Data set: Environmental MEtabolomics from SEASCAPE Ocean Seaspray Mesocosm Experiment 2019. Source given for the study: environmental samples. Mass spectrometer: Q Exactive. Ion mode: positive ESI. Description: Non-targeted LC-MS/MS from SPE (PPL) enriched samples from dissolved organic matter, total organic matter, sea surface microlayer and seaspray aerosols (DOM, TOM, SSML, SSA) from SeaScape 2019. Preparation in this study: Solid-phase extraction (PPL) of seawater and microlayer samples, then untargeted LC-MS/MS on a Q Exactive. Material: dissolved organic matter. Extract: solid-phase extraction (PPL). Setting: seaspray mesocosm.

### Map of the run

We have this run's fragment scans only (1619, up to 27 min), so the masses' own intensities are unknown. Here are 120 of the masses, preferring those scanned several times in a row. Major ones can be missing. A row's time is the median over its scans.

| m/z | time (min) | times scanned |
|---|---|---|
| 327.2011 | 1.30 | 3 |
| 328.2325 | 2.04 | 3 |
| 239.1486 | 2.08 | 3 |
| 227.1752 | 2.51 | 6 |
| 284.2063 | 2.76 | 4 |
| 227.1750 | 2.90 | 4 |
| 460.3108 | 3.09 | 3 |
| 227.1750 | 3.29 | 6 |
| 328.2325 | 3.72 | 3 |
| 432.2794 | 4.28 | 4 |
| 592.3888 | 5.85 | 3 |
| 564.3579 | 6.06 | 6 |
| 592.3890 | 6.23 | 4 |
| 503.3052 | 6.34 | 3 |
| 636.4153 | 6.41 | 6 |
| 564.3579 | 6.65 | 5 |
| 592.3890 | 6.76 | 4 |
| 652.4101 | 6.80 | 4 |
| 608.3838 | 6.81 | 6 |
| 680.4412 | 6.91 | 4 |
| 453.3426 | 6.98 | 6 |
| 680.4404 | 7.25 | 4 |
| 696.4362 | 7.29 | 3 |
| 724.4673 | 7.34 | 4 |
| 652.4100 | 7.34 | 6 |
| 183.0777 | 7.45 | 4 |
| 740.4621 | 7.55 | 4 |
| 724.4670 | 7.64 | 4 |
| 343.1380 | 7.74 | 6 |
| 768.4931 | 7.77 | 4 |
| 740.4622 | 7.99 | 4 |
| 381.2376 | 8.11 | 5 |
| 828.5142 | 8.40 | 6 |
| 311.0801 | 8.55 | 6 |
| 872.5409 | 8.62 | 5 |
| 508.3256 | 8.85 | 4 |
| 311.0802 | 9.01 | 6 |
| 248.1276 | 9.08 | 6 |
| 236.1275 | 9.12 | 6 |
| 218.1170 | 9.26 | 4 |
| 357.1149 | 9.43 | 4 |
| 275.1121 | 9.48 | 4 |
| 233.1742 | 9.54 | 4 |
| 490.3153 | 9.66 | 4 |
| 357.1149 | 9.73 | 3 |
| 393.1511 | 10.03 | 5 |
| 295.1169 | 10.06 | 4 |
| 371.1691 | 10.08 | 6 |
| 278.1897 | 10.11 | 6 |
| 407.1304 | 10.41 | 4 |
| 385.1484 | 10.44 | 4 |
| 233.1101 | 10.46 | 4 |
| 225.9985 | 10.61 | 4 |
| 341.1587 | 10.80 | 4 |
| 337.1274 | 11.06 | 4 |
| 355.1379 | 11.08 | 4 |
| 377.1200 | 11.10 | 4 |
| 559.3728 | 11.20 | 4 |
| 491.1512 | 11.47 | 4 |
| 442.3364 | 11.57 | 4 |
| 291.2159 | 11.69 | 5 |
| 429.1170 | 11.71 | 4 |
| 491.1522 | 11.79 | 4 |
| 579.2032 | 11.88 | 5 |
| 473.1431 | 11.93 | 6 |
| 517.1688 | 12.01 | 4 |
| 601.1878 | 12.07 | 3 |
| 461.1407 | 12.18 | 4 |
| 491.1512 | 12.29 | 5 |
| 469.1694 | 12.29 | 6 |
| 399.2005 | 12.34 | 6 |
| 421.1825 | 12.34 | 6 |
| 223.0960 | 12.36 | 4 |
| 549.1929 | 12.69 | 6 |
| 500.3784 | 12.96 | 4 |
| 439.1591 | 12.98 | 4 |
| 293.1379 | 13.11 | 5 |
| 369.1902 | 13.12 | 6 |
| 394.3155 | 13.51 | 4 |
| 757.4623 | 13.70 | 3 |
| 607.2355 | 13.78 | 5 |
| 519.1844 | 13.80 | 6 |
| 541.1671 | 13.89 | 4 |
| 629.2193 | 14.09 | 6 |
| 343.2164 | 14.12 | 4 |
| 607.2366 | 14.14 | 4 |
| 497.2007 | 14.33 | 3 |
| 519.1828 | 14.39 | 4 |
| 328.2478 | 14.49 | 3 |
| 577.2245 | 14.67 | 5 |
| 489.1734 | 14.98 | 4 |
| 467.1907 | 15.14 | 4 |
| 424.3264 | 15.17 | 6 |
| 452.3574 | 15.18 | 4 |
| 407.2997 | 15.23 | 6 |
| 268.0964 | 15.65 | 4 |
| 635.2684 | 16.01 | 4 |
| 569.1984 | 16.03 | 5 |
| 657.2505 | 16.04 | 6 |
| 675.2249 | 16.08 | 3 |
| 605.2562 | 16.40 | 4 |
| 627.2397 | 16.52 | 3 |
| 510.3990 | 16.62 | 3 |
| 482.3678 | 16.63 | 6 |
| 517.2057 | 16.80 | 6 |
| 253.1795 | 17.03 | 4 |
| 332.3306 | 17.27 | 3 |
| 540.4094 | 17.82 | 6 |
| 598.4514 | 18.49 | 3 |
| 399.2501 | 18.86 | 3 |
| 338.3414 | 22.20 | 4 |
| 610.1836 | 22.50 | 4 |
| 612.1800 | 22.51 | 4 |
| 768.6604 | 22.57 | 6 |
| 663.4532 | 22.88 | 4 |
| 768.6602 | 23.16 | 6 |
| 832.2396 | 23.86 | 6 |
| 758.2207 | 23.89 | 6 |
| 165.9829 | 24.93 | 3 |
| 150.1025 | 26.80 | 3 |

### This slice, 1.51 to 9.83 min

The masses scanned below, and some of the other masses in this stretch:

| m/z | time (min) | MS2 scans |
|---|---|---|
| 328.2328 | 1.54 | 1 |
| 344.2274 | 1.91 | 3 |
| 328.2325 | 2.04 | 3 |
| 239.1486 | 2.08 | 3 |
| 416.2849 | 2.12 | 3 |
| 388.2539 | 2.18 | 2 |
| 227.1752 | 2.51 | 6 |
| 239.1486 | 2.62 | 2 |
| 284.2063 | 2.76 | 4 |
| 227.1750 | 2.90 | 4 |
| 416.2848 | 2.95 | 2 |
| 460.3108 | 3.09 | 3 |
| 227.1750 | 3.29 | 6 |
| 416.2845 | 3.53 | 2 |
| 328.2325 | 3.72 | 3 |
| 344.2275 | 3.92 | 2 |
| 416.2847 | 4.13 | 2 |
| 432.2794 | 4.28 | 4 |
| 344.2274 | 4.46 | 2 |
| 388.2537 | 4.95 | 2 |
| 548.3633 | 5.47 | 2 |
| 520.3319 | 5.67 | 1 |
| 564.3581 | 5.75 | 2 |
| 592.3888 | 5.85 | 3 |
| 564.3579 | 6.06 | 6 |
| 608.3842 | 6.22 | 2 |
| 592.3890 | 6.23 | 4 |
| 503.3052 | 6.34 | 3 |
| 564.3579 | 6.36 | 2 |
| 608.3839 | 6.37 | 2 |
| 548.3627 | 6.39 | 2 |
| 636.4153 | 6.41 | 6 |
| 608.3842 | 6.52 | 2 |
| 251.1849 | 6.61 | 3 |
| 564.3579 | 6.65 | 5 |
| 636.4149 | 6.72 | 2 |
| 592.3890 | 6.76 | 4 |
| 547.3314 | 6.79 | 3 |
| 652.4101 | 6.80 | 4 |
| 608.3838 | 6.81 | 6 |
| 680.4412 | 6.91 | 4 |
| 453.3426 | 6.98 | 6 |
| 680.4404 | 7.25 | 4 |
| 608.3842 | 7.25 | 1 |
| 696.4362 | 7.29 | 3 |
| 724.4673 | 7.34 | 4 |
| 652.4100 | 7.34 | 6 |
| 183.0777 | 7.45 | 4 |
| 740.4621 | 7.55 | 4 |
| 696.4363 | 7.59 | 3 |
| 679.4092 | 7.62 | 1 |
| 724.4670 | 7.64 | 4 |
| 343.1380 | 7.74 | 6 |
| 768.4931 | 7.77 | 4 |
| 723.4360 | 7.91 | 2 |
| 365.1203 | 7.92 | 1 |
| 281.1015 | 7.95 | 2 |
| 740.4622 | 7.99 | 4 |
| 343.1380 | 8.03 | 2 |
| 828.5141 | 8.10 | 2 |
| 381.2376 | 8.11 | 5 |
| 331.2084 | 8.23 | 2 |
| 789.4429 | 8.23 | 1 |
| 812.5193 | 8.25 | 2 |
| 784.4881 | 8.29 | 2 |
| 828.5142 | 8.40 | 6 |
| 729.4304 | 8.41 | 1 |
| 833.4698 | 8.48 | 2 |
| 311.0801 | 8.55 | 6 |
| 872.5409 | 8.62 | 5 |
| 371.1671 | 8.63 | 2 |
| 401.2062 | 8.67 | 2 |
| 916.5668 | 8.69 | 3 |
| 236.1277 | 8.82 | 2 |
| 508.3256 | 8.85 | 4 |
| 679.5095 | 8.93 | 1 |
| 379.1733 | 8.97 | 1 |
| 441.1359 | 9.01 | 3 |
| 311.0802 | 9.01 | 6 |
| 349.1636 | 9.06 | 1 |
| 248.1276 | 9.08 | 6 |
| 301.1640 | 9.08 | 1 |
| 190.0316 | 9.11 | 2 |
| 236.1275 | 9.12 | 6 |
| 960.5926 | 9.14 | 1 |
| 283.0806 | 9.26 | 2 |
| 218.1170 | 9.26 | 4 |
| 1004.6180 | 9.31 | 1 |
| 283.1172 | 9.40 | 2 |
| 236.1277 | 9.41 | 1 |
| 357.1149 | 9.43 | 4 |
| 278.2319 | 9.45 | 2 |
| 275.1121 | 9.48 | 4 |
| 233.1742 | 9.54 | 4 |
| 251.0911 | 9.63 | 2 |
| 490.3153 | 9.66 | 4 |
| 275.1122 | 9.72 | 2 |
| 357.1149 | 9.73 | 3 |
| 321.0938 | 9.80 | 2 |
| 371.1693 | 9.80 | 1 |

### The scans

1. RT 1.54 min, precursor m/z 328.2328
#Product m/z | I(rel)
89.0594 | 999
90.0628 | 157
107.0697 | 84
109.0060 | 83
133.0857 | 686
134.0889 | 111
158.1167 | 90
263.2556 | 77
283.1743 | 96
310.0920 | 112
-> Tentatively CCOCCOCCOCCOCCOCCOCCO (C14H30O7, [M+NH4]+). (p = 0.53). Likely class: Organooxygen compounds. This scan alone may not settle the call.
Ranked candidates for C14H30O7 [M+NH4]+:
  CCOCCOCCOCCOCCOCCOCCO (53%)
  not listed (47%)

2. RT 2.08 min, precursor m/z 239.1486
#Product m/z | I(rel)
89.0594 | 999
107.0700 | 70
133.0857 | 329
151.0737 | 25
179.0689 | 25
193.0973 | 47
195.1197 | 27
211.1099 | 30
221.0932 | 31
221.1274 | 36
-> Fragments: 133.0857 C6H13O3+, 89.0594 C4H9O2+. [M+H]+ of C10H22O6, probably pentaethylene glycol, OCCOCCOCCOCCOCCO. (p = 0.81). Likely class: Organooxygen compounds.
Ranked candidates for C10H22O6 [M+H]+:
  pentaethylene glycol, OCCOCCOCCOCCOCCO (81%)
  not listed (19%)

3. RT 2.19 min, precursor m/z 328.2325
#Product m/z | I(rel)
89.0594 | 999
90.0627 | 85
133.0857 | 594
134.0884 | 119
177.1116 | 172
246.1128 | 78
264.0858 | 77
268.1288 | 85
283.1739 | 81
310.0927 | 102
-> Tentatively CCOCCOCCOCCOCCOCCOCCO (C14H30O7, [M+NH4]+). This scan alone may not settle the call. (p = 0.53).
Ranked candidates for C14H30O7 [M+NH4]+:
  CCOCCOCCOCCOCCOCCOCCO (53%)
  not listed (47%)

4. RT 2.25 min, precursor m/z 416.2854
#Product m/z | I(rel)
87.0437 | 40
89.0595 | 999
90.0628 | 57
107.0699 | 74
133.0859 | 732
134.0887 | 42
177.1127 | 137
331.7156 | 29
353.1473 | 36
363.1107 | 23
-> Fragment formulas: 177.1127 C8H17O4+, 133.0859 C6H13O3+, 107.0699 C4H11O3+, 89.0595 C4H9O2+, 87.0437 C4H7O2+. Likely formula C18H38O9 ([M+NH4]+, ion C18H42NO9+). (p = 0.80). Likely class: Organooxygen compounds.
Ranked candidates for C18H38O9 [M+NH4]+:
  3,6,9,12,15,18,21,24-octaoxahexacosan-1-ol, CCOCCOCCOCCOCCOCCOCCOCCOCCO (41%)
  not listed (59%)

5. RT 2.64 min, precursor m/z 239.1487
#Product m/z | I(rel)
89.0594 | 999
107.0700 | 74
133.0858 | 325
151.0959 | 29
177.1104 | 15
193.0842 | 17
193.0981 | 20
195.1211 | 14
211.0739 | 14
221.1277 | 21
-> Assigned product ions: 133.0858 C6H13O3+, 107.0700 C4H11O3+, 89.0594 C4H9O2+. [M+H]+ of C10H22O6, probably pentaethylene glycol, OCCOCCOCCOCCOCCO. (p = 0.84). Likely class: Organooxygen compounds.
Ranked candidates for C10H22O6 [M+H]+:
  pentaethylene glycol, OCCOCCOCCOCCOCCO (84%)
  not listed (16%)

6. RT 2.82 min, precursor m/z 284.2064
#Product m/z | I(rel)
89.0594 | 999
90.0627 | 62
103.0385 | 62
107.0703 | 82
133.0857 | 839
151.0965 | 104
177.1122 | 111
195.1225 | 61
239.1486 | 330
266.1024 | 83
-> Neutral losses: C2H7N to 239.1486. Peaks explained: 239.1486 C10H23O6+, 151.0965 C6H15O4+, 133.0857 C6H13O3+, 89.0594 C4H9O2+. Likely formula C12H26O6 ([M+NH4]+, ion C12H30NO6+). (p = 0.90). Likely class: Organooxygen compounds.
Ranked candidates for C12H26O6 [M+NH4]+:
  3,6,9,12,15-Pentaoxaheptadecan-1-ol, CCOCCOCCOCCOCCOCCO (41%)
  not listed (59%)

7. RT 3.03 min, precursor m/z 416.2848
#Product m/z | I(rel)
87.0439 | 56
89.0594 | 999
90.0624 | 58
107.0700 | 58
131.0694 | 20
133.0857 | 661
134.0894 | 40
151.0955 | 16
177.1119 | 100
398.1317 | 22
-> Assigned ions: 177.1119 C8H17O4+, 133.0857 C6H13O3+, 107.0700 C4H11O3+, 89.0594 C4H9O2+. Likely formula C18H38O9 ([M+NH4]+, ion C18H42NO9+). (p = 0.81). Likely class: Organooxygen compounds.
Ranked candidates for C18H38O9 [M+NH4]+:
  3,6,9,12,15,18,21,24-octaoxahexacosan-1-ol, CCOCCOCCOCCOCCOCCOCCOCCOCCO (41%)
  not listed (59%)

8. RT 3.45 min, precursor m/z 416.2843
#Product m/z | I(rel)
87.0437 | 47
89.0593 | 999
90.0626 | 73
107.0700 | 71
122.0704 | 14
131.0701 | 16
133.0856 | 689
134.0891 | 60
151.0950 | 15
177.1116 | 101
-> Assigned ions: 177.1116 C8H17O4+, 133.0856 C6H13O3+, 107.0700 C4H11O3+, 89.0593 C4H9O2+. Likely formula C18H38O9 ([M+NH4]+, ion C18H42NO9+). (p = 0.81). Likely class: Organooxygen compounds.
Ranked candidates for C18H38O9 [M+NH4]+:
  3,6,9,12,15,18,21,24-octaoxahexacosan-1-ol, CCOCCOCCOCCOCCOCCOCCOCCOCCO (41%)
  not listed (59%)

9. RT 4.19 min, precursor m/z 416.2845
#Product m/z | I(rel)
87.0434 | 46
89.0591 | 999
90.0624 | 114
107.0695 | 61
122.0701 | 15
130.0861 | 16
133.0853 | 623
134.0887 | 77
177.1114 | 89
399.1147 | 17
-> Peaks explained: 133.0853 C6H13O3+, 89.0591 C4H9O2+. Likely formula C18H38O9 ([M+NH4]+, ion C18H42NO9+). (p = 0.82). Likely class: Organooxygen compounds.
Ranked candidates for C18H38O9 [M+NH4]+:
  3,6,9,12,15,18,21,24-octaoxahexacosan-1-ol, CCOCCOCCOCCOCCOCCOCCOCCOCCO (41%)
  not listed (59%)

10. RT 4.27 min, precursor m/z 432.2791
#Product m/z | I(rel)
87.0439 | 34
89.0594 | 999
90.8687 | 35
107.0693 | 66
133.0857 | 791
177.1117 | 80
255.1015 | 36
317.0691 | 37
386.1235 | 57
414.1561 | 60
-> Peaks explained: 177.1117 C8H17O4+, 133.0857 C6H13O3+, 107.0693 C4H11O3+, 89.0594 C4H9O2+. [M+NH4]+ of C18H38O10, probably Nonaethylene glycol, OCCOCCOCCOCCOCCOCCOCCOCCOCCO. (p = 0.85). Likely class: Organooxygen compounds.
Ranked candidates for C18H38O10 [M+NH4]+:
  Nonaethylene glycol, OCCOCCOCCOCCOCCOCCOCCOCCOCCO (85%)
  not listed (15%)

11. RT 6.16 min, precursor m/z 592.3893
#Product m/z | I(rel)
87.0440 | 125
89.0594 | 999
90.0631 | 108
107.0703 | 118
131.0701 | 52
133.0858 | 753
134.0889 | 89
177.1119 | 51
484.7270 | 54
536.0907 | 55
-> Peaks explained: 133.0858 C6H13O3+, 89.0594 C4H9O2+. Likely formula C26H54O13 ([M+NH4]+, ion C26H58NO13+). (p = 0.77).
Ranked candidates for C26H54O13 [M+NH4]+:
  CCOCCOCCOCCOCCOCCOCCOCCOCCOCCOCCOCCOCCO (16%)
  OCCOCCOCCOCCOCCOCCCCOCCOCCOCCOCCOCCOCCO (9%)
  not listed (75%)

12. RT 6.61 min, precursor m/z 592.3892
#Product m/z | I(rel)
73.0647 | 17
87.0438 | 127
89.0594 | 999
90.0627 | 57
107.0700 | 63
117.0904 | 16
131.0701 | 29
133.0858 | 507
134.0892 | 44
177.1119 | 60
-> Likely formula C26H54O13 ([M+NH4]+, ion C26H58NO13+). (p = 0.76). Likely class: Organooxygen compounds.
Ranked candidates for C26H54O13 [M+NH4]+:
  CCOCCOCCOCCOCCOCCOCCOCCOCCOCCOCCOCCOCCO (43%)
  OCCOCCOCCOCCOCCOCCCCOCCOCCOCCOCCOCCOCCO (5%)
  not listed (52%)

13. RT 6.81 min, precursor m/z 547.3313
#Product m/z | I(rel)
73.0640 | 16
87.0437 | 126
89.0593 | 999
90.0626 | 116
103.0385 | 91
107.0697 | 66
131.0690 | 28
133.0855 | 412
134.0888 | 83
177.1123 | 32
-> [M+H]+ of C24H50O13, probably dodecaethylene glycol, OCCOCCOCCOCCOCCOCCOCCOCCOCCOCCOCCOCCO. (p = 0.83). Likely class: Organooxygen compounds.
Ranked candidates for C24H50O13 [M+H]+:
  dodecaethylene glycol, OCCOCCOCCOCCOCCOCCOCCOCCOCCOCCOCCOCCO (83%)
  not listed (17%)

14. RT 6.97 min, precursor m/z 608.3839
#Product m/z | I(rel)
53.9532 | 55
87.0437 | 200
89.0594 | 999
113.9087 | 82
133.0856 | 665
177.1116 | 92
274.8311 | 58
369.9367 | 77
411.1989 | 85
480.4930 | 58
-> [M+NH4]+ of C26H54O14, probably HO-PEG13-OH, OCCOCCOCCOCCOCCOCCOCCOCCOCCOCCOCCOCCOCCO. (p = 0.79). Likely class: Organooxygen compounds. This scan alone may not settle the call.
Ranked candidates for C26H54O14 [M+NH4]+:
  HO-PEG13-OH, OCCOCCOCCOCCOCCOCCOCCOCCOCCOCCOCCOCCOCCO (79%)
  not listed (21%)

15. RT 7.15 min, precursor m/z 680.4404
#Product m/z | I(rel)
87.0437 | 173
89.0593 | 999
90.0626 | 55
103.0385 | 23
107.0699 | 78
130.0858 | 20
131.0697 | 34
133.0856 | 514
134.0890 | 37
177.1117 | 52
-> Peaks explained: 133.0856 C6H13O3+, 89.0593 C4H9O2+, 87.0437 C4H7O2+. Likely formula C30H62O15 ([M+NH4]+, ion C30H66NO15+). (p = 0.87).
Ranked candidates for C30H62O15 [M+NH4]+:
  CCOCCOCCOCCOCCOCCOCCOCCOCCOCCOCCOCCOCCOCCOCCO (43%)
  OCCOCCOCCOCCOCCOCCOCCCCOCCOCCOCCOCCOCCOCCOCCO (17%)
  not listed (40%)

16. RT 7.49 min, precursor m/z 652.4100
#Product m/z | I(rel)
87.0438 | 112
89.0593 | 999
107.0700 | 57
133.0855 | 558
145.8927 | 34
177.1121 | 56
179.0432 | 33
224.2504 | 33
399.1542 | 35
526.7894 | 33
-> Fragments: 177.1121 C8H17O4+, 133.0855 C6H13O3+, 107.0700 C4H11O3+, 89.0593 C4H9O2+, 87.0438 C4H7O2+. [M+NH4]+ of C28H58O15, probably HO-PEG14-OH, OCCOCCOCCOCCOCCOCCOCCOCCOCCOCCOCCOCCOCCOCCO. (p = 0.83). Likely class: Organooxygen compounds.
Ranked candidates for C28H58O15 [M+NH4]+:
  HO-PEG14-OH, OCCOCCOCCOCCOCCOCCOCCOCCOCCOCCOCCOCCOCCOCCO (83%)
  not listed (17%)

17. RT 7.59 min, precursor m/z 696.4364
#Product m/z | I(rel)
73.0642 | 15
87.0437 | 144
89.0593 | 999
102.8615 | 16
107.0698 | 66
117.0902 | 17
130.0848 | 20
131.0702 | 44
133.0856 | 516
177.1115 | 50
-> Fragments: 133.0856 C6H13O3+, 89.0593 C4H9O2+. [M+NH4]+ of C30H62O16, probably HO-PEG15-OH, OCCOCCOCCOCCOCCOCCOCCOCCOCCOCCOCCOCCOCCOCCOCCO. (p = 0.89). Likely class: Organooxygen compounds.
Ranked candidates for C30H62O16 [M+NH4]+:
  HO-PEG15-OH, OCCOCCOCCOCCOCCOCCOCCOCCOCCOCCOCCOCCOCCOCCOCCO (89%)
  not listed (11%)

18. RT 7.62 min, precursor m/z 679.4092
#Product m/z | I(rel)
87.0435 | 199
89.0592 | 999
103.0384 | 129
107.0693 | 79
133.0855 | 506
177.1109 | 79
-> Comes out with scan 17, and the two masses fit one molecule, C30H62O16, as [M+NH4]+ there and [M+H]+ here. Assigned ions: 133.0855 C6H13O3+, 89.0592 C4H9O2+, 87.0435 C4H7O2+. [M+H]+ of C30H62O16, probably HO-PEG15-OH, OCCOCCOCCOCCOCCOCCOCCOCCOCCOCCOCCOCCOCCOCCOCCO. (p = 0.86).
Ranked candidates for C30H62O16 [M+H]+:
  HO-PEG15-OH, OCCOCCOCCOCCOCCOCCOCCOCCOCCOCCOCCOCCOCCOCCOCCO (86%)
  not listed (14%)

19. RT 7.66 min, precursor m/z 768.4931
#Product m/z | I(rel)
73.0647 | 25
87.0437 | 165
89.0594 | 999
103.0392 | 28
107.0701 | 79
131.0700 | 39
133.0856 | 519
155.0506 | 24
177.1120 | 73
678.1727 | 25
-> Peaks explained: 133.0856 C6H13O3+, 89.0594 C4H9O2+. Likely formula C34H70O17 ([M+NH4]+, ion C34H74NO17+). (p = 0.82). Likely class: Organooxygen compounds.
Ranked candidates for C34H70O17 [M+NH4]+:
  CCOCCOCCOCCOCCOCCOCCOCCOCCOCCOCCOCCOCCOCCOCCOCCOCCO (in silico) (14%)
  not listed (86%)

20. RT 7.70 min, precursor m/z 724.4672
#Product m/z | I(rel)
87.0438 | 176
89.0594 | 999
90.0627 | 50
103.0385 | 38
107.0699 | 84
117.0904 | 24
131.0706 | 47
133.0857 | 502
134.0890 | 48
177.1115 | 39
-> Fragment formulas: 133.0857 C6H13O3+, 89.0594 C4H9O2+, 87.0438 C4H7O2+. Best ion formula, uncertain: C32H70NO16+. (p = 0.59).
Ranked candidates for C32H66O16 [M+NH4]+:
  OCCOCCOCCOCCOCCOCCOCCOCCCCOCCOCCOCCOCCOCCOCCOCCO (in silico) (11%)
  CCOCCOCCOCCOCCOCCOCCOCCOCCOCCOCCOCCOCCOCCOCCOCCO (4%)
  not listed (85%)

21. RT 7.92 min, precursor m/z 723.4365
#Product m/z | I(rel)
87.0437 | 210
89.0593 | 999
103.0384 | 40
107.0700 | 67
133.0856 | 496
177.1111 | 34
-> Assigned product ions: 133.0856 C6H13O3+, 89.0593 C4H9O2+, 87.0437 C4H7O2+. C32H66O17, seen as [M+H]+; assigned to HO-PEG16-OH, OCCOCCOCCOCCOCCOCCOCCOCCOCCOCCOCCOCCOCCOCCOCCOCCO. (p = 0.95). Likely class: Organooxygen compounds.
Ranked candidates for C32H66O17 [M+H]+:
  HO-PEG16-OH, OCCOCCOCCOCCOCCOCCOCCOCCOCCOCCOCCOCCOCCOCCOCCOCCO (95%)
  not listed (5%)

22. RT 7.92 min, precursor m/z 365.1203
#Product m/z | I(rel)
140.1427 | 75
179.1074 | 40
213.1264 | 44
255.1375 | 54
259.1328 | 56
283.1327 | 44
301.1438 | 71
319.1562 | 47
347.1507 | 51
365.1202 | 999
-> Ion formula C16H22NaO8+; adduct and structure open. This ion alone may not settle the call.

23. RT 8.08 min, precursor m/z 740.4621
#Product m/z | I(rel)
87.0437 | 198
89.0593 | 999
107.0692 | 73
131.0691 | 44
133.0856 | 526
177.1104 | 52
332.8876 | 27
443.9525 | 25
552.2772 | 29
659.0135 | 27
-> Appears at about the same time as scan 21, and the two masses fit one molecule, C32H66O17, as [M+H]+ there and [M+NH4]+ here. Fragments: 133.0856 C6H13O3+, 107.0692 C4H11O3+, 89.0593 C4H9O2+, 87.0437 C4H7O2+. [M+NH4]+ of C32H66O17, probably HO-PEG16-OH, OCCOCCOCCOCCOCCOCCOCCOCCOCCOCCOCCOCCOCCOCCOCCOCCO. (p = 0.83). Likely class: Organooxygen compounds.
Ranked candidates for C32H66O17 [M+NH4]+:
  HO-PEG16-OH, OCCOCCOCCOCCOCCOCCOCCOCCOCCOCCOCCOCCOCCOCCOCCOCCO (83%)
  not listed (17%)

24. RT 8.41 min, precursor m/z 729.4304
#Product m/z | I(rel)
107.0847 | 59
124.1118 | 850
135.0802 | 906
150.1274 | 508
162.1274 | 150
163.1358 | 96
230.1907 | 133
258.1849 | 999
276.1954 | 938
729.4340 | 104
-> Fragment formulas: 276.1954 C17H26NO2+, 258.1849 C17H24NO+, 162.1274 C11H16N+, 150.1274 C10H16N+, 135.0802 C9H11O+, 124.1118 C8H14N+. Best ion formula, uncertain: C40H61N2O10+. (p = 0.56)

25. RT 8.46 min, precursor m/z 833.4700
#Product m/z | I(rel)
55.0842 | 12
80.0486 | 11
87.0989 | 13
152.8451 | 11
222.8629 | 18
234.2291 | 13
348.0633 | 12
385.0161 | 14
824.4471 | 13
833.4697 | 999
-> Best ion formula, uncertain: C36H74NaO19+. This ion alone may not settle the call.

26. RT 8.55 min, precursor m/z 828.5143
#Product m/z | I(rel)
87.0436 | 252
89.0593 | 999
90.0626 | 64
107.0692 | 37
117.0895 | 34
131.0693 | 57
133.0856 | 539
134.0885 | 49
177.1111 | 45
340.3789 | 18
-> Fragments: 177.1111 C8H17O4+, 133.0856 C6H13O3+, 131.0693 C6H11O3+, 89.0593 C4H9O2+, 87.0436 C4H7O2+. Tentatively OCCOCCOCCOCCOCCOCCOCCOCCOCCOCCOCCOCCOCCOCCOCCOCCOCCOCCO (C36H74O19, [M+NH4]+). (p = 0.69). Likely class: Organooxygen compounds.
Ranked candidates for C36H74O19 [M+NH4]+:
  OCCOCCOCCOCCOCCOCCOCCOCCOCCOCCOCCOCCOCCOCCOCCOCCOCCOCCO (69%)
  not listed (31%)

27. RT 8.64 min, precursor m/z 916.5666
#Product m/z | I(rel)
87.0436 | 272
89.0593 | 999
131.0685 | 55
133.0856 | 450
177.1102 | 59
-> Peaks explained: 133.0856 C6H13O3+, 89.0593 C4H9O2+, 87.0436 C4H7O2+. [M+NH4]+ of C40H82O21, probably OCCOCCOCCOCCOCCOCCOCCOCCOCCOCCOCCOCCOCCOCCOCCOCCOCCOCCOCCOCCO. (p = 0.77). Likely class: Organooxygen compounds.
Ranked candidates for C40H82O21 [M+NH4]+:
  OCCOCCOCCOCCOCCOCCOCCOCCOCCOCCOCCOCCOCCOCCOCCOCCOCCOCCOCCOCCO (77%)
  not listed (23%)

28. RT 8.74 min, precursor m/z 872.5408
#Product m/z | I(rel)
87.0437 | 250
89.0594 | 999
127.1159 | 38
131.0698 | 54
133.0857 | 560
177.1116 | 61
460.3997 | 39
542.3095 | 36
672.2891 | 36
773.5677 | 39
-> [M+NH4]+ of C38H78O20, probably OCCOCCOCCOCCOCCOCCOCCOCCOCCOCCOCCOCCOCCOCCOCCOCCOCCOCCOCCO. (p = 0.71). Likely class: Organooxygen compounds.
Ranked candidates for C38H78O20 [M+NH4]+:
  OCCOCCOCCOCCOCCOCCOCCOCCOCCOCCOCCOCCOCCOCCOCCOCCOCCOCCOCCO (71%)
  not listed (29%)

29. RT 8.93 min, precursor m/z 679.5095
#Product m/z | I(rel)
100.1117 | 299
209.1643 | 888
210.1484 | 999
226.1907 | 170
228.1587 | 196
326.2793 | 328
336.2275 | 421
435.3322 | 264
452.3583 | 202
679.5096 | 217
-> Peaks explained: 336.2275 C18H30N3O3+, 326.2793 C18H36N3O2+, 210.1484 C12H20NO2+, 209.1643 C12H21N2O+. Tentatively O=C1CCCCC(=O)NCCCCCCNC(=O)CCCCC(=O)NCCCCCCNC(=O)CCCCC(=O)NCCCCCCN1 or a related isomer (C36H66N6O6, [M+H]+). (p = 0.51). Likely class: Lactams.
Ranked candidates for C36H66N6O6 [M+H]+:
  O=C1CCCCC(=O)NCCCCCCNC(=O)CCCCC(=O)NCCCCCCNC(=O)CCCCC(=O)NCCCCCCN1 (35%)
  not listed (65%)

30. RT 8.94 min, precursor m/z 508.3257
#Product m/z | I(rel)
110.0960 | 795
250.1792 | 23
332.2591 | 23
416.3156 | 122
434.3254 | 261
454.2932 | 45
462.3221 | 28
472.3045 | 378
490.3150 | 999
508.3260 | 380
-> Peaks explained: 490.3150 C28H44NO6+, 110.0960 C7H12N+. Ion formula C28H46NO7+; adduct and structure open. (p = 0.99)

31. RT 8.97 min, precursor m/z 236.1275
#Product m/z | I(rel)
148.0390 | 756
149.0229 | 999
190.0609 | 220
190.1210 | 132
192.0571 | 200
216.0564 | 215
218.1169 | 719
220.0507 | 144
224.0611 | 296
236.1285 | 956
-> Assigned ions: 149.0229 C8H5O3+, 148.0390 C8H6NO2+. Likely formula C13H17NO3 ([M+H]+, ion C13H18NO3+). (p = 0.99) Likely class: Benzene and substituted derivatives.

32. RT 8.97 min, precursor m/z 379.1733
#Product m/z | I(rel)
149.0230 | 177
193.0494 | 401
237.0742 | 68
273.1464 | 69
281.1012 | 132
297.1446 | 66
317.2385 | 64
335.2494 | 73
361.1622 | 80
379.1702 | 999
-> Neutral losses: H2O to 361.1622. Formula: undetermined. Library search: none.

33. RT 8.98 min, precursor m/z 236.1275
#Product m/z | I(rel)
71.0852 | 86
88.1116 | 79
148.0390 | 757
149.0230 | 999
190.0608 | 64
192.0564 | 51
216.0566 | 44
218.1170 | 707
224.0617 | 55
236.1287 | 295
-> Fragment formulas: 218.1170 C13H16NO2+, 149.0230 C8H5O3+, 148.0390 C8H6NO2+. Likely formula C13H17NO3 ([M+H]+, ion C13H18NO3+). (p = 0.99). Likely class: Benzene and substituted derivatives.
Ranked candidates for C13H17NO3 [M+H]+:
  2-(2-methylbutylcarbamoyl)benzoic acid, CCC(C)CNC(=O)c1ccccc1C(=O)O (20%)
  2-(3-methylbutylcarbamoyl)benzoic acid, CC(C)CCNC(=O)c1ccccc1C(=O)O (5%)
  not listed (75%)

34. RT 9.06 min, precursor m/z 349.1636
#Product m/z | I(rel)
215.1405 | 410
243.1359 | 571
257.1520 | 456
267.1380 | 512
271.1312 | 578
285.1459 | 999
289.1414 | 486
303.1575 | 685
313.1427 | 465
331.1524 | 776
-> Neutral losses: H2O to 331.1524, 2 H2O to 313.1427, CH2O2 to 303.1575, C2H4O2 to 289.1414. Ion formula C19H25O6+; adduct and structure open. This scan alone may not settle the call.

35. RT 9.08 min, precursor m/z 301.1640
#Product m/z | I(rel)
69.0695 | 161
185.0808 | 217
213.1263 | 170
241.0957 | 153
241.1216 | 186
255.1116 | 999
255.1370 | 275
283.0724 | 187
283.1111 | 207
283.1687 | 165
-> Best ion formula, uncertain: C15H25O6+. This scan alone may not settle the call.

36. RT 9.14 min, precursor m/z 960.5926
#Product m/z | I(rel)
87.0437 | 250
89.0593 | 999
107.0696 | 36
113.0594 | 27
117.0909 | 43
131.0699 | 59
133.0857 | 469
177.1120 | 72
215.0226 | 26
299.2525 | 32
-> Peaks explained: 177.1120 C8H17O4+, 133.0857 C6H13O3+, 131.0699 C6H11O3+, 117.0909 C6H13O2+, 89.0593 C4H9O2+, 87.0437 C4H7O2+. [M+NH4]+ of C42H86O22, probably OCCOCCOCCOCCOCCOCCOCCOCCOCCOCCOCCOCCOCCOCCOCCOCCOCCOCCOCCOCCOCCO. (p = 0.77). Likely class: Organooxygen compounds.
Ranked candidates for C42H86O22 [M+NH4]+:
  OCCOCCOCCOCCOCCOCCOCCOCCOCCOCCOCCOCCOCCOCCOCCOCCOCCOCCOCCOCCOCCO (77%)
  not listed (23%)

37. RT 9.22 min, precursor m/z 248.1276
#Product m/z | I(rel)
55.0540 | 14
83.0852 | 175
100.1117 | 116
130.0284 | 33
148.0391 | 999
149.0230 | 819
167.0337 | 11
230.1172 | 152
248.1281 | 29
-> Neutral losses: H2O to 230.1172. Assigned ions: 149.0230 C8H5O3+, 148.0391 C8H6NO2+. [M+H]+ of C14H17NO3, probably 2-(cyclohexylcarbamoyl)benzoic acid, O=C(O)c1ccccc1C(=O)NC1CCCCC1. (p = 0.76). Likely class: Benzene and substituted derivatives.
Ranked candidates for C14H17NO3 [M+H]+:
  2-(cyclohexylcarbamoyl)benzoic acid, O=C(O)c1ccccc1C(=O)NC1CCCCC1 (76%)
  not listed (24%)

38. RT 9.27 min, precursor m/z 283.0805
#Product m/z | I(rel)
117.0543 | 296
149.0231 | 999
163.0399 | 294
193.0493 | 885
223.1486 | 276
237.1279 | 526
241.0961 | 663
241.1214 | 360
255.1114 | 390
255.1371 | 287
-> Fragments: 193.0493 C10H9O4+, 149.0231 C8H5O3+, 117.0543 C5H9O3+. Likely formula C13H14O7 ([M+H]+, ion C13H15O7+).

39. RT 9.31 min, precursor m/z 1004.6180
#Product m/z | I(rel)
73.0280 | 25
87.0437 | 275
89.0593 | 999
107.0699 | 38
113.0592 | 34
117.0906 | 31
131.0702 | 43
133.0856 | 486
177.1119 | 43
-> Assigned product ions: 133.0856 C6H13O3+, 89.0593 C4H9O2+, 87.0437 C4H7O2+. [M+NH4]+ of C44H90O23, probably OCCOCCOCCOCCOCCOCCOCCOCCOCCOCCOCCOCCOCCOCCOCCOCCOCCOCCOCCOCCOCCOCCO. (p = 0.75). Likely class: Organooxygen compounds.
Ranked candidates for C44H90O23 [M+NH4]+:
  OCCOCCOCCOCCOCCOCCOCCOCCOCCOCCOCCOCCOCCOCCOCCOCCOCCOCCOCCOCCOCCOCCO (75%)
  not listed (25%)

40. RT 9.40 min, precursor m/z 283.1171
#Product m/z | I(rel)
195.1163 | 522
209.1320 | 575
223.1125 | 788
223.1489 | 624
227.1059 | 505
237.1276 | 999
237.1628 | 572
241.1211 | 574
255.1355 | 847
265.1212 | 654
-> Best ion formula, uncertain: C14H19O6+. This scan alone may not settle the call.

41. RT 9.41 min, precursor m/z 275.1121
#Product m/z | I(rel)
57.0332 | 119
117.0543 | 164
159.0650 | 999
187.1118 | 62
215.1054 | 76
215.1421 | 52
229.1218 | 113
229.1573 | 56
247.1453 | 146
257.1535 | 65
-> Fragments: 159.0650 C7H11O4+, 117.0543 C5H9O3+, 57.0332 C3H5O+. Best ion formula, uncertain: C12H19O7+. (p = 0.57).
Ranked candidates for C12H18O7 [M+H]+:
  2,3-diacetyloxypropyl 4-oxopentanoate, CC(=O)CCC(=O)OCC(COC(C)=O)OC(C)=O (9%)
  CC(=O)CCC(=O)OC(COC(C)=O)COC(C)=O (in silico) (8%)
  not listed (83%)

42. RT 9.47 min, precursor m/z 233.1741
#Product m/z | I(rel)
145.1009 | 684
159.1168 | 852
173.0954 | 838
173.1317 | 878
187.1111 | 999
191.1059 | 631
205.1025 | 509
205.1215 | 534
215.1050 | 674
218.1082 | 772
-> Formula: undetermined. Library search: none.

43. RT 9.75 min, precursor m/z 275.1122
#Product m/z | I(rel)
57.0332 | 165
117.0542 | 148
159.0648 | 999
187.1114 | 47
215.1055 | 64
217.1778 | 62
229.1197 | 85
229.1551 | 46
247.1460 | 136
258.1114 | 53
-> Best ion formula, uncertain: C12H19O7+. (p = 0.57).
Ranked candidates for C12H18O7 [M+H]+:
  2,3-diacetyloxypropyl 4-oxopentanoate, CC(=O)CCC(=O)OCC(COC(C)=O)OC(C)=O (9%)
  CC(=O)CCC(=O)OC(COC(C)=O)COC(C)=O (in silico) (8%)
  not listed (83%)

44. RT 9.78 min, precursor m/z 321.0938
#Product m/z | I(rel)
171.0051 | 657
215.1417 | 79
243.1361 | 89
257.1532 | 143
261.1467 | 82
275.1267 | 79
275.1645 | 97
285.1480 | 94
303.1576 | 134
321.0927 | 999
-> Best ion formula, uncertain: C14H18NaO7+. This ion alone may not settle the call.

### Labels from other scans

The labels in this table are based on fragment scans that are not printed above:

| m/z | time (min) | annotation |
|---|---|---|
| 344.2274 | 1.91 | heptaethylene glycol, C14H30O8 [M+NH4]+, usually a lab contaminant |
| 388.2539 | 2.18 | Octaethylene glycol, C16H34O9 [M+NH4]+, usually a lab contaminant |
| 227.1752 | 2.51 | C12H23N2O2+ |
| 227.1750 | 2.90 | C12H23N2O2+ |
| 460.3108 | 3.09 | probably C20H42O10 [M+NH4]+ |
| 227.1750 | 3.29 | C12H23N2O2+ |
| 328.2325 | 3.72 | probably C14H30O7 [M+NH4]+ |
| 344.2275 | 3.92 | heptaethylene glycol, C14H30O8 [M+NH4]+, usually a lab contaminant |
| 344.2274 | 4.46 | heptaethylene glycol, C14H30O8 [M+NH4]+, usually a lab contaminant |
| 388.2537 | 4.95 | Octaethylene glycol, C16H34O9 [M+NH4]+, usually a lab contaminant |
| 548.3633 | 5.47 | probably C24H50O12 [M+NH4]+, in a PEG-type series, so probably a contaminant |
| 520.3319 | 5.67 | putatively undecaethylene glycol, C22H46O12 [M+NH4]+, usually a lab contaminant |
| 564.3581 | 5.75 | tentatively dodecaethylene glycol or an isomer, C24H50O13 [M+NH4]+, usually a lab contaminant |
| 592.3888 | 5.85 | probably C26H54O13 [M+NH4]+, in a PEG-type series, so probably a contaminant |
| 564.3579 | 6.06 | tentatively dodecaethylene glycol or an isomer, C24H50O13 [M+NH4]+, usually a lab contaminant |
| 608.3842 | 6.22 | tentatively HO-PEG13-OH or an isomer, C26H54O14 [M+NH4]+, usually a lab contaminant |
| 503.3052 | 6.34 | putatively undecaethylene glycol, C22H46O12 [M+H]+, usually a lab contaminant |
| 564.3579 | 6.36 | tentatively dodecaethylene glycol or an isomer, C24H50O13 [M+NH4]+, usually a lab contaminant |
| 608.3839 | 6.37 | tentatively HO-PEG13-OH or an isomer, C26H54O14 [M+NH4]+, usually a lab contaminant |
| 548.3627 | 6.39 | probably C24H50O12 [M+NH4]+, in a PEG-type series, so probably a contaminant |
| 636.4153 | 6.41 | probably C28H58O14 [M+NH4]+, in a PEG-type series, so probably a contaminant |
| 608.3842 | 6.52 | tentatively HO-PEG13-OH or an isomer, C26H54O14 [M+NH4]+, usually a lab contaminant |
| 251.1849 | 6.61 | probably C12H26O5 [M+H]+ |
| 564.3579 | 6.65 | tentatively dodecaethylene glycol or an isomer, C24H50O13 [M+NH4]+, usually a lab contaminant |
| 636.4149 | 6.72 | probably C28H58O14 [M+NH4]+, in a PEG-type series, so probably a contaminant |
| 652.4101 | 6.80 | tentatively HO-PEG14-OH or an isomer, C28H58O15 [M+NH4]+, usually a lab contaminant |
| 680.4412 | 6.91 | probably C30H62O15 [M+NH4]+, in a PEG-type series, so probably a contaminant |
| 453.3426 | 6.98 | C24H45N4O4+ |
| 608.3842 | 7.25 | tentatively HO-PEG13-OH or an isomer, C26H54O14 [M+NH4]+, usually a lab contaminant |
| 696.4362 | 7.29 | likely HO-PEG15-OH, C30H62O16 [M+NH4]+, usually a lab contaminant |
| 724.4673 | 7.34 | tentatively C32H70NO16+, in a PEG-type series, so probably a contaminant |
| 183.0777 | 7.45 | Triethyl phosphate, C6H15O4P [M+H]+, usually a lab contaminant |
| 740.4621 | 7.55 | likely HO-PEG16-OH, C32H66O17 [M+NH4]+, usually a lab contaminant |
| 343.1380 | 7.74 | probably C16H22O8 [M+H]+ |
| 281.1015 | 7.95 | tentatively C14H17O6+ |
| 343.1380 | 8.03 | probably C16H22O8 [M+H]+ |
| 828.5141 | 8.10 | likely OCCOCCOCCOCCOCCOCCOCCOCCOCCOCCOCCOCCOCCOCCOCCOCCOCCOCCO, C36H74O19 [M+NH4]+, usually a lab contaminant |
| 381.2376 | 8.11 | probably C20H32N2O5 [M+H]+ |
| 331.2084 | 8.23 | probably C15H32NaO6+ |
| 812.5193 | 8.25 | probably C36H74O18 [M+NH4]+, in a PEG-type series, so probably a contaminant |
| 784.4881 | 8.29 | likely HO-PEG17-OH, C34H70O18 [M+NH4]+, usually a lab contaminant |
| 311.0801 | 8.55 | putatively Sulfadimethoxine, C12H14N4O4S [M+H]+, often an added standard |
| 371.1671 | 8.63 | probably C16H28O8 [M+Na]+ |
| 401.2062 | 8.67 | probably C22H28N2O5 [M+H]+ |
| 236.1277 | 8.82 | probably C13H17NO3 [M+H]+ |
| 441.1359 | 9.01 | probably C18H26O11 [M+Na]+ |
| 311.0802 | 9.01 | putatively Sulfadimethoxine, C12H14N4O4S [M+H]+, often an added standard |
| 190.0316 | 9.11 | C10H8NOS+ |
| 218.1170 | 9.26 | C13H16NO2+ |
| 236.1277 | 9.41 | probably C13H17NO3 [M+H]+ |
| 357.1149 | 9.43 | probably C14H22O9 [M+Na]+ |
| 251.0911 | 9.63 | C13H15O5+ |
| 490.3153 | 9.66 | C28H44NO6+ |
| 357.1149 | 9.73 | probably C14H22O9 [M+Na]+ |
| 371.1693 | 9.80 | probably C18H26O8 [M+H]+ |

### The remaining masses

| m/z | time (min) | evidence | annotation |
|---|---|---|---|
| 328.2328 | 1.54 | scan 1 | tentatively CCOCCOCCOCCOCCOCCOCCO, C14H30O7 [M+NH4]+, usually a lab contaminant |
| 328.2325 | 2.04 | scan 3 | tentatively CCOCCOCCOCCOCCOCCOCCO, C14H30O7 [M+NH4]+, usually a lab contaminant |
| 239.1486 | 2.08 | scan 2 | likely pentaethylene glycol, C10H22O6 [M+H]+, usually a lab contaminant |
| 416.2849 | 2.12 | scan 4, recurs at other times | probably C18H38O9 [M+NH4]+ (perhaps background, or a peak's tail) |
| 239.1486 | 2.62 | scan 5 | likely pentaethylene glycol, C10H22O6 [M+H]+, usually a lab contaminant |
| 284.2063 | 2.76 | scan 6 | probably C12H26O6 [M+NH4]+ |
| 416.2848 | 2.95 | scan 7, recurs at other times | probably C18H38O9 [M+NH4]+ (perhaps background, or a peak's tail) |
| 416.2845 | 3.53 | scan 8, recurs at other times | probably C18H38O9 [M+NH4]+ (perhaps background, or a peak's tail) |
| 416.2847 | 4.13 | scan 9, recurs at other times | probably C18H38O9 [M+NH4]+ (perhaps background, or a peak's tail) |
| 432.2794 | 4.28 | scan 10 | likely Nonaethylene glycol, C18H38O10 [M+NH4]+, usually a lab contaminant |
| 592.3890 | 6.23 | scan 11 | probably C26H54O13 [M+NH4]+, in a PEG-type series, so probably a contaminant |
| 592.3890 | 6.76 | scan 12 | probably C26H54O13 [M+NH4]+, in a PEG-type series, so probably a contaminant |
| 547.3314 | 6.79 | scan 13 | likely dodecaethylene glycol, C24H50O13 [M+H]+, usually a lab contaminant |
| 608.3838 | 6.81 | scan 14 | likely HO-PEG13-OH, C26H54O14 [M+NH4]+, usually a lab contaminant |
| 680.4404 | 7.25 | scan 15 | probably C30H62O15 [M+NH4]+, in a PEG-type series, so probably a contaminant |
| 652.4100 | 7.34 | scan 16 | likely HO-PEG14-OH, C28H58O15 [M+NH4]+, usually a lab contaminant |
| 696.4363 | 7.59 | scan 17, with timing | probably [M+NH4]+ of the molecule that gives 679.4092 (likely HO-PEG15-OH), usually a lab contaminant |
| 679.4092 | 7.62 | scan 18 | likely HO-PEG15-OH, C30H62O16 [M+H]+, usually a lab contaminant |
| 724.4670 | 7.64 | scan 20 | tentatively C32H70NO16+, in a PEG-type series, so probably a contaminant |
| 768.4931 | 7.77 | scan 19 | probably C34H70O17 [M+NH4]+, in a PEG-type series, so probably a contaminant |
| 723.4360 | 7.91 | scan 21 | HO-PEG16-OH, C32H66O17 [M+H]+, usually a lab contaminant |
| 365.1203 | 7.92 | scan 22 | probably C16H22NaO8+ |
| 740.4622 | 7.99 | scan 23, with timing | probably [M+NH4]+ of the molecule that gives 723.4360 (HO-PEG16-OH), usually a lab contaminant |
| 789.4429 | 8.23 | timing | probably [M+Na]+ of the molecule that gives 784.4881 (likely HO-PEG17-OH), usually a lab contaminant |
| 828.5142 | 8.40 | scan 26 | tentatively OCCOCCOCCOCCOCCOCCOCCOCCOCCOCCOCCOCCOCCOCCOCCOCCOCCOCCO, C36H74O19 [M+NH4]+, usually a lab contaminant |
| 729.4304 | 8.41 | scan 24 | tentatively C40H61N2O10+ |
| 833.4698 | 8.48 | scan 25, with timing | probably [M+Na]+ of the molecule that gives 828.5142 (C36H74O19), usually a lab contaminant |
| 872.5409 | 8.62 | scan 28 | likely OCCOCCOCCOCCOCCOCCOCCOCCOCCOCCOCCOCCOCCOCCOCCOCCOCCOCCOCCO, C38H78O20 [M+NH4]+, usually a lab contaminant |
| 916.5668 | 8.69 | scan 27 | likely OCCOCCOCCOCCOCCOCCOCCOCCOCCOCCOCCOCCOCCOCCOCCOCCOCCOCCOCCOCCO, C40H82O21 [M+NH4]+, usually a lab contaminant |
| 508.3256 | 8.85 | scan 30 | C28H46NO7+ |
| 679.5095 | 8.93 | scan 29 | tentatively O=C1CCCCC(=O)NCCCCCCNC(=O)CCCCC(=O)NCCCCCCNC(=O)CCCCC(=O)NCCCCCCN1 or an isomer, C36H66N6O6 [M+H]+, usually a lab contaminant |
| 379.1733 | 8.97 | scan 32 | unknown |
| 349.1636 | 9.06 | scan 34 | probably C19H25O6+ |
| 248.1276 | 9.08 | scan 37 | likely 2-(cyclohexylcarbamoyl)benzoic acid, C14H17NO3 [M+H]+ |
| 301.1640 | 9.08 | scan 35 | tentatively C15H25O6+ |
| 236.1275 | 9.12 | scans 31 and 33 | probably C13H17NO3 [M+H]+ |
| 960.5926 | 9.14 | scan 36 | likely OCCOCCOCCOCCOCCOCCOCCOCCOCCOCCOCCOCCOCCOCCOCCOCCOCCOCCOCCOCCOCCO, C42H86O22 [M+NH4]+, usually a lab contaminant |
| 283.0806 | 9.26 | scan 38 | probably C13H14O7 [M+H]+ |
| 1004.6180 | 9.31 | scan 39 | likely OCCOCCOCCOCCOCCOCCOCCOCCOCCOCCOCCOCCOCCOCCOCCOCCOCCOCCOCCOCCOCCOCCO, C44H90O23 [M+NH4]+, usually a lab contaminant |
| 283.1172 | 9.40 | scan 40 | tentatively C14H19O6+ |
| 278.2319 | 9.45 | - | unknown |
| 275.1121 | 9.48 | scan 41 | tentatively C12H19O7+ |
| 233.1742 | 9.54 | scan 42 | unknown |
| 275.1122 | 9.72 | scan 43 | tentatively C12H19O7+ |
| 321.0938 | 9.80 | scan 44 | tentatively C14H18NaO7+ |

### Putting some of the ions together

- At 7.62 min, 2 masses probably come from one molecule, likely HO-PEG15-OH (C30H62O16), usually a lab contaminant: 679.4092 [M+H]+ and 696.4363 [M+NH4]+.
- At 7.91 min, 2 masses probably come from one molecule, HO-PEG16-OH (C32H66O17), usually a lab contaminant: 723.4360 [M+H]+ and 740.4622 [M+NH4]+.
- At 8.29 min, 2 masses probably come from one molecule, likely HO-PEG17-OH (C34H70O18), usually a lab contaminant: 784.4881 [M+NH4]+ and 789.4429 [M+Na]+.
- At 8.40 min, 2 masses probably come from one molecule, tentatively OCCOCCOCCOCCOCCOCCOCCOCCOCCOCCOCCOCCOCCOCCOCCOCCOCCOCCO (C36H74O19), usually a lab contaminant: 828.5142 [M+NH4]+ and 833.4698 [M+Na]+.